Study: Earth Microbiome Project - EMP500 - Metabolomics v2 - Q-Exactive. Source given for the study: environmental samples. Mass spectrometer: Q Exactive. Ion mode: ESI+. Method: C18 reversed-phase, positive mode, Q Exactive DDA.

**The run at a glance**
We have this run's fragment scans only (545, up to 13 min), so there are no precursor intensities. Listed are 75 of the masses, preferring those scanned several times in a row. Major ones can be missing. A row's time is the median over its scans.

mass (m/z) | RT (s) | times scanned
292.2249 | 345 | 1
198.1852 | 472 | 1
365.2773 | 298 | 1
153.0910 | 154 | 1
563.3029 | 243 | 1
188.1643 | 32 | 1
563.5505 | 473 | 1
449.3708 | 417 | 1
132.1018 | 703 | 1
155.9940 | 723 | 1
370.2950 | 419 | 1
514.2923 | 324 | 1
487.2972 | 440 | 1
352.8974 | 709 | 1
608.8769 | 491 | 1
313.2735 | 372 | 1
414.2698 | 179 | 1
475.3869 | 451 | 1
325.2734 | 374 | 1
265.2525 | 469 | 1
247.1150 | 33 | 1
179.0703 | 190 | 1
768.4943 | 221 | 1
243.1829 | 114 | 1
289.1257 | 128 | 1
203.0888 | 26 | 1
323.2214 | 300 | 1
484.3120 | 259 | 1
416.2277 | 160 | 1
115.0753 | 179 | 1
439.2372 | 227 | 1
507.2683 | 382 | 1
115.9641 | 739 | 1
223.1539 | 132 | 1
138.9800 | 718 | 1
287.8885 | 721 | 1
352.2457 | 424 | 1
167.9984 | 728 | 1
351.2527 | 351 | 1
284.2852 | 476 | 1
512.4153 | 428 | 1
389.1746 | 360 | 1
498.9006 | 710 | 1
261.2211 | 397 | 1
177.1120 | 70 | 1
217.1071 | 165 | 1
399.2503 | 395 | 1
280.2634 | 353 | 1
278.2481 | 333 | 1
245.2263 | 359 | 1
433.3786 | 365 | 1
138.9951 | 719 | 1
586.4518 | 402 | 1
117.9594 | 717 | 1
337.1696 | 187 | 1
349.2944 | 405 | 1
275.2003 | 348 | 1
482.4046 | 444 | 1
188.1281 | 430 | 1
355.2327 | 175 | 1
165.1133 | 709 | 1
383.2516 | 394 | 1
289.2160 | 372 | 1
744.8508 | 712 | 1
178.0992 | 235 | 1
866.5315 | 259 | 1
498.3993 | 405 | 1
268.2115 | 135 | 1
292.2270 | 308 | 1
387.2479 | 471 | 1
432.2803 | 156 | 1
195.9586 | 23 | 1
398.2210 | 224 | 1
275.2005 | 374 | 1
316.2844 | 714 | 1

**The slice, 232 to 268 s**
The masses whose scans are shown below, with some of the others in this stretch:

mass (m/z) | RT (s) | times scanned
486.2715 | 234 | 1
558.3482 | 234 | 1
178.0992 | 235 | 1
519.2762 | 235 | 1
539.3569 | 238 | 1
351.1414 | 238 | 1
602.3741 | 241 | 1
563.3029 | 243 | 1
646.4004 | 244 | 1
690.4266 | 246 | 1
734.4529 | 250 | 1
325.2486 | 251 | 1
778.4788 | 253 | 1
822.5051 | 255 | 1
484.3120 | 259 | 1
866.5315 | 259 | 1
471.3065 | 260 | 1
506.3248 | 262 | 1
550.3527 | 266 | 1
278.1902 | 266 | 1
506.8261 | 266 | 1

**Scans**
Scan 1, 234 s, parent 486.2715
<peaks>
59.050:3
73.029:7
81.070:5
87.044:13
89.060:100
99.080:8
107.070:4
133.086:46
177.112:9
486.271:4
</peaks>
Low-mass fragments fit 133.086 C6H13O3+, 99.080 C6H11O+, 89.060 C4H9O2+, 87.044 C4H7O2+, 73.029 C3H5O2+. Often a marker: 133.086 (polyethylene glycol unit), 89.060 (polyethylene glycol unit); isomers are possible.

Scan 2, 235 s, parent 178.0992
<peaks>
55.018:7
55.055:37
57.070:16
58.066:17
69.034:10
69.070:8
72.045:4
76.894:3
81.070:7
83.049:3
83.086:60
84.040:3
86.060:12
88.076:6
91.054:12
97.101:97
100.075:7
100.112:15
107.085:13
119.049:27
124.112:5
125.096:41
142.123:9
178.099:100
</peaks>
[M+H]+ of C8H16ClNO; best candidate, uncertain: 8-chlorooctanamide, NC(=O)CCCCCCCCl.
Peak formulas, by exact mass: 178.099 C8H17ClNO+ precursor; 142.123 C8H16NO+ (loss of HCl); 124.112 C8H14N+; 100.112 C6H14N+ (loss of C2H3ClO); 100.075 C5H10NO+ (loss of C3H7Cl); 97.101 C7H13+ (loss of CH4ClNO); 88.076 C4H10NO+ (loss of C4H7Cl); 86.060 C4H8NO+ (loss of C4H9Cl); 83.086 C6H11+ (loss of C2H6ClNO); 81.070 C6H9+; 72.045 C3H6NO+; 69.070 C5H9+; 69.034 C4H5O+; 58.066 C3H8N+; 57.070 C4H9+; 55.055 C4H7+; 55.018 C3H3O+
Chance of each structure for C8H16ClNO [M+H]+: 8-chlorooctanamide, NC(=O)CCCCCCCCl: 61%; none of these: 39%

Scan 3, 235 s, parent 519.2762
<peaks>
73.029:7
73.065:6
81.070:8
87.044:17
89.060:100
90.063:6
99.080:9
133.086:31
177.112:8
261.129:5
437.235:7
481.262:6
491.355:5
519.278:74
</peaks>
Best ion formula, uncertain: C23H44NaO11+. Another ion of the same compound would help confirm this.
Peak formulas, by exact mass: 519.278 C23H44NaO11+ precursor; 481.262 C20H42NaO11+ (loss of C3H2); 437.235 C18H38NaO10+ (loss of C5H6O); 177.112 C8H17O4+; 133.086 C6H13O3+; 99.080 C6H11O+; 89.060 C4H9O2+; 87.044 C4H7O2+; 81.070 C6H9+; 73.065 C4H9O+; 73.029 C3H5O2+

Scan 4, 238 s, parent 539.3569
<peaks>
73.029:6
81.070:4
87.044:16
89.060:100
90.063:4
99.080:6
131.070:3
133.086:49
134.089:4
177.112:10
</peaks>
Best ion formula, uncertain: C30H51O8+. The call may need more than this one scan.
Peak formulas, by exact mass: 99.080 C6H11O+; 87.044 C4H7O2+; 73.029 C3H5O2+

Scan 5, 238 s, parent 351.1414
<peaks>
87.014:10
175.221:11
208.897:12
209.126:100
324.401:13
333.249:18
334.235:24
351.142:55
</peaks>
Best ion formula, uncertain: C16H24NaO7+. Another ion of the same compound would help confirm this.

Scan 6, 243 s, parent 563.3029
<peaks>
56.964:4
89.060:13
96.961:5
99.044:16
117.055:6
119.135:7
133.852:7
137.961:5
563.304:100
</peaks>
Likely formula C25H48O12 ([M+Na]+, ion C25H48NaO12+). Another ion of the same compound would help confirm this.
Peak formulas, by exact mass: 563.304 C25H48NaO12+ precursor; 117.055 C5H9O3+; 99.044 C5H7O2+; 89.060 C4H9O2+

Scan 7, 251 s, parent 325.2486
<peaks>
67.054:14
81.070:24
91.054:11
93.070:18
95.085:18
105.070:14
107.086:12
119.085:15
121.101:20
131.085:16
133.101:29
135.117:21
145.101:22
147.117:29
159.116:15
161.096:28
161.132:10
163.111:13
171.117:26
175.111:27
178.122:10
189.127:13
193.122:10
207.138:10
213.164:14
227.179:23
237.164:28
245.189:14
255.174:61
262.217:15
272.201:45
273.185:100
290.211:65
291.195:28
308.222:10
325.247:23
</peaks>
Ion formula C18H33N2O3+; adduct and structure open. A better scan would help confirm this.
Peak formulas, by exact mass: 325.247 C18H33N2O3+ precursor; 308.222 C18H30NO3+ (loss of NH3); 290.211 C18H28NO2+ (loss of H2O + NH3); 272.201 C18H26NO+ (loss of 2 H2O + NH3); 262.217 C17H28NO+ (loss of CH5NO2); 245.189 C17H25O+; 227.179 C17H23+; 213.164 C16H21+; 207.138 C13H19O2+; 193.122 C12H17O2+; 178.122 C11H16NO+; 175.111 C12H15O+; 171.117 C13H15+; 163.111 C11H15O+; 161.132 C12H17+; 161.096 C11H13O+; 159.116 C12H15+; 147.117 C11H15+; 145.101 C11H13+; 135.117 C10H15+; 133.101 C10H13+; 131.085 C10H11+; 121.101 C9H13+; 119.085 C9H11+; 107.086 C8H11+; 105.070 C8H9+; 95.085 C7H11+; 93.070 C7H9+; 91.054 C7H7+; 81.070 C6H9+; 67.054 C5H7+

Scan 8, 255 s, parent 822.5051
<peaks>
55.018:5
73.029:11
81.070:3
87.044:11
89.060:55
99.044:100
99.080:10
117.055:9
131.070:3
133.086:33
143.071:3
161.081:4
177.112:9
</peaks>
Likely formula C37H72O18 ([M+NH4]+, ion C37H76NO18+).
Peak formulas, by exact mass: 177.112 C8H17O4+; 161.081 C7H13O4+; 133.086 C6H13O3+; 117.055 C5H9O3+; 99.080 C6H11O+; 99.044 C5H7O2+; 89.060 C4H9O2+; 87.044 C4H7O2+; 73.029 C3H5O2+; 55.018 C3H3O+

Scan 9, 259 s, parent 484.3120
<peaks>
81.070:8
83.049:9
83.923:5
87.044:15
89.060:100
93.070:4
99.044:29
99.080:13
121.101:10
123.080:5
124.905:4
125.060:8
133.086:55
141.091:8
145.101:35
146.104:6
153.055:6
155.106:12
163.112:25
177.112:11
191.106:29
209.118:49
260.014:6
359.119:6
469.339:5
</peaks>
Likely formula C22H42O10 ([M+NH4]+, ion C22H46NO10+).
Peak formulas, by exact mass: 209.118 C12H17O3+; 191.106 C12H15O2+; 177.112 C8H17O4+; 163.112 C11H15O+; 155.106 C9H15O2+; 153.055 C8H9O3+; 145.101 C11H13+; 141.091 C8H13O2+; 133.086 C6H13O3+; 125.060 C7H9O2+; 123.080 C8H11O+; 121.101 C9H13+; 99.080 C6H11O+; 99.044 C5H7O2+; 93.070 C7H9+; 89.060 C4H9O2+; 87.044 C4H7O2+; 83.049 C5H7O+; 81.070 C6H9+

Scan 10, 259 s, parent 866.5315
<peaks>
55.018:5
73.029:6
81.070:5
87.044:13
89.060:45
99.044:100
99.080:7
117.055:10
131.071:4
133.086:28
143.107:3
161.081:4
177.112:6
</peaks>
Likely formula C39H76O19 ([M+NH4]+, ion C39H80NO19+).
Peak formulas, by exact mass: 177.112 C8H17O4+; 133.086 C6H13O3+; 131.071 C6H11O3+; 117.055 C5H9O3+; 99.080 C6H11O+; 99.044 C5H7O2+; 89.060 C4H9O2+; 87.044 C4H7O2+; 81.070 C6H9+; 73.029 C3H5O2+; 55.018 C3H3O+

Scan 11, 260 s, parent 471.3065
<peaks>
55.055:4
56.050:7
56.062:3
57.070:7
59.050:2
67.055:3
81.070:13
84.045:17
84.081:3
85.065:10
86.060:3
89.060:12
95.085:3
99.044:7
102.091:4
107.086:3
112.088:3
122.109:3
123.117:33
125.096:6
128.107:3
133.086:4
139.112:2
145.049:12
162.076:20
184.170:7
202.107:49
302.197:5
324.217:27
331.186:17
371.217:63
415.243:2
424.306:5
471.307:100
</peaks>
Best ion formula, uncertain: C24H43N2O7+.
Peak formulas, by exact mass: 471.307 C24H43N2O7+ precursor; 371.217 C18H31N2O6+; 331.186 C15H27N2O6+; 324.217 C18H30NO4+; 202.107 C9H16NO4+; 184.170 C11H22NO+; 162.076 C6H12NO4+; 145.049 C6H9O4+; 128.107 C7H14NO+; 125.096 C8H13O+; 123.117 C9H15+; 107.086 C8H11+; 102.091 C5H12NO+; 99.044 C5H7O2+; 95.085 C7H11+; 86.060 C4H8NO+; 85.065 C5H9O+; 84.081 C5H10N+; 84.045 C4H6NO+; 81.070 C6H9+; 67.055 C5H7+; 57.070 C4H9+; 56.050 C3H6N+; 55.055 C4H7+

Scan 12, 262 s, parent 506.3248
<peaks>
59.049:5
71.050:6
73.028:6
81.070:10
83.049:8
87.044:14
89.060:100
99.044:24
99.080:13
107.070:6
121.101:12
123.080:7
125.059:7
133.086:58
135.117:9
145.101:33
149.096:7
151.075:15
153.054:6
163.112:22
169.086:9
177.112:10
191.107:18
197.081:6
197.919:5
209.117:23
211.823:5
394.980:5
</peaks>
Best ion formula, uncertain: C32H44NO4+. A better scan would help confirm this.
Peak formulas, by exact mass: 209.117 C12H17O3+; 197.081 C10H13O4+; 191.107 C12H15O2+; 169.086 C9H13O3+; 163.112 C11H15O+; 153.054 C8H9O3+; 151.075 C9H11O2+; 149.096 C10H13O+; 145.101 C11H13+; 135.117 C10H15+; 125.059 C7H9O2+; 123.080 C8H11O+; 121.101 C9H13+; 107.070 C4H11O3+; 99.080 C6H11O+; 99.044 C5H7O2+; 87.044 C4H7O2+; 83.049 C5H7O+; 81.070 C6H9+; 73.028 C3H5O2+; 71.050 C4H7O+; 59.049 C3H7O+

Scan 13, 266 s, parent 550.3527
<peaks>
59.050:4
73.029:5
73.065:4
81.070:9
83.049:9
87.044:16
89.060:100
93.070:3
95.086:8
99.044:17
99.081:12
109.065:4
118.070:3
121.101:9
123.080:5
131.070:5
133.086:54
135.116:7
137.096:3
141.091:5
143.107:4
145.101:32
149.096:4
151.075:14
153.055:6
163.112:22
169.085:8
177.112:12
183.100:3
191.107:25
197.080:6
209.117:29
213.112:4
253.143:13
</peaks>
Low-mass fragments fit 163.112 C11H15O+, 153.055 C8H9O3+, 145.101 C11H13+, 135.116 C10H15+, 133.086 C6H13O3+, 123.080 C8H11O+, 121.101 C9H13+, 99.081 C6H11O+, 99.044 C5H7O2+, 95.086 C7H11+, 89.060 C4H9O2+, 87.044 C4H7O2+, 83.049 C5H7O+, 81.070 C6H9+, 73.029 C3H5O2+. Often a marker: 133.086 (polyethylene glycol unit), 89.060 (polyethylene glycol unit); isomers are possible.

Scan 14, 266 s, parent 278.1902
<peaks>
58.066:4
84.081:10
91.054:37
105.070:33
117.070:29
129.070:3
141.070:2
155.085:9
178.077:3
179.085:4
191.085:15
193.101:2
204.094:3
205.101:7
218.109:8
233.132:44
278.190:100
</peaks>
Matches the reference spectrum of Amitriptyline. Formula C20H23N, ion [M+H]+, structure C(CC=C1c2ccccc2CCc2ccccc21)N(C)C. Regioisomers cannot be ruled out by MS2. Compound class: Dibenzocycloheptenes.
Peak formulas, by exact mass: 278.190 C20H24N+ precursor; 233.132 C18H17+ (loss of C2H7N); 218.109 C17H14+•; 205.101 C16H13+ (piece *C=C1c2ccccc2CCc2ccccc21); 193.101 C15H13+ (loss of C5H11N); 191.085 C15H11+ (loss of C5H13N); 179.085 C14H11+ (loss of C6H13N); 155.085 C12H11+; 141.070 C11H9+; 129.070 C10H9+; 117.070 C9H9+; 105.070 C8H9+; 91.054 C7H7+ benzyl/tropylium; 84.081 C5H10N+; 58.066 C3H8N+ dimethyliminium

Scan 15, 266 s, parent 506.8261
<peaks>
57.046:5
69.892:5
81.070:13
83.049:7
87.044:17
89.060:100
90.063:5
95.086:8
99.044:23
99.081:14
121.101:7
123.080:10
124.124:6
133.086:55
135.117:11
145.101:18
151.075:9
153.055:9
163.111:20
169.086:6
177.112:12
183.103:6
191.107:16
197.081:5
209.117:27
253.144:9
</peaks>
Low-mass fragments fit 163.111 C11H15O+, 153.055 C8H9O3+, 145.101 C11H13+, 135.117 C10H15+, 133.086 C6H13O3+, 123.080 C8H11O+, 121.101 C9H13+, 99.081 C6H11O+, 99.044 C5H7O2+, 95.086 C7H11+, 89.060 C4H9O2+, 87.044 C4H7O2+, 83.049 C5H7O+, 81.070 C6H9+. Often a marker: 133.086 (polyethylene glycol unit), 89.060 (polyethylene glycol unit); isomers are possible.

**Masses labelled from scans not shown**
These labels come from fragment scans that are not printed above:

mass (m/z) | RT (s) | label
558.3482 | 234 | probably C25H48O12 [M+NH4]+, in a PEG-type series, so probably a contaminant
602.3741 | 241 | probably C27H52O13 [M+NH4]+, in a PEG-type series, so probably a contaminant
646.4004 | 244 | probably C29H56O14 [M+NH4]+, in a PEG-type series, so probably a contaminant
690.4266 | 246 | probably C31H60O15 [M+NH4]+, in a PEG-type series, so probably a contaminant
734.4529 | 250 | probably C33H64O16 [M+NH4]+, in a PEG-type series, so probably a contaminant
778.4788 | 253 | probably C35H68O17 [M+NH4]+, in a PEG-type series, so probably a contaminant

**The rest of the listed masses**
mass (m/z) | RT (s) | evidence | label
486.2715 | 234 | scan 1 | no label
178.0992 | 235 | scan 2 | tentatively 8-chlorooctanamide, C8H16ClNO [M+H]+
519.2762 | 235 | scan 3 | tentatively C23H44NaO11+
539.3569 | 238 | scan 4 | tentatively C30H51O8+
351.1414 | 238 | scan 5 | tentatively C16H24NaO7+
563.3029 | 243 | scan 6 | probably C25H48O12 [M+Na]+
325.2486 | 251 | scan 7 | probably C18H33N2O3+
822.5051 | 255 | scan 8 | probably C37H72O18 [M+NH4]+, in a PEG-type series, so probably a contaminant
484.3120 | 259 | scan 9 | probably C22H42O10 [M+NH4]+
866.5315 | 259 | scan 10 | probably C39H76O19 [M+NH4]+, in a PEG-type series, so probably a contaminant
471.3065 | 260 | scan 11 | tentatively C24H43N2O7+
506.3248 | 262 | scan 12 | tentatively C32H44NO4+
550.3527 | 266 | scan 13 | no label
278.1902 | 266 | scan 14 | putatively Amitriptyline, C20H23N [M+H]+
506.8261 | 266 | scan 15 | no label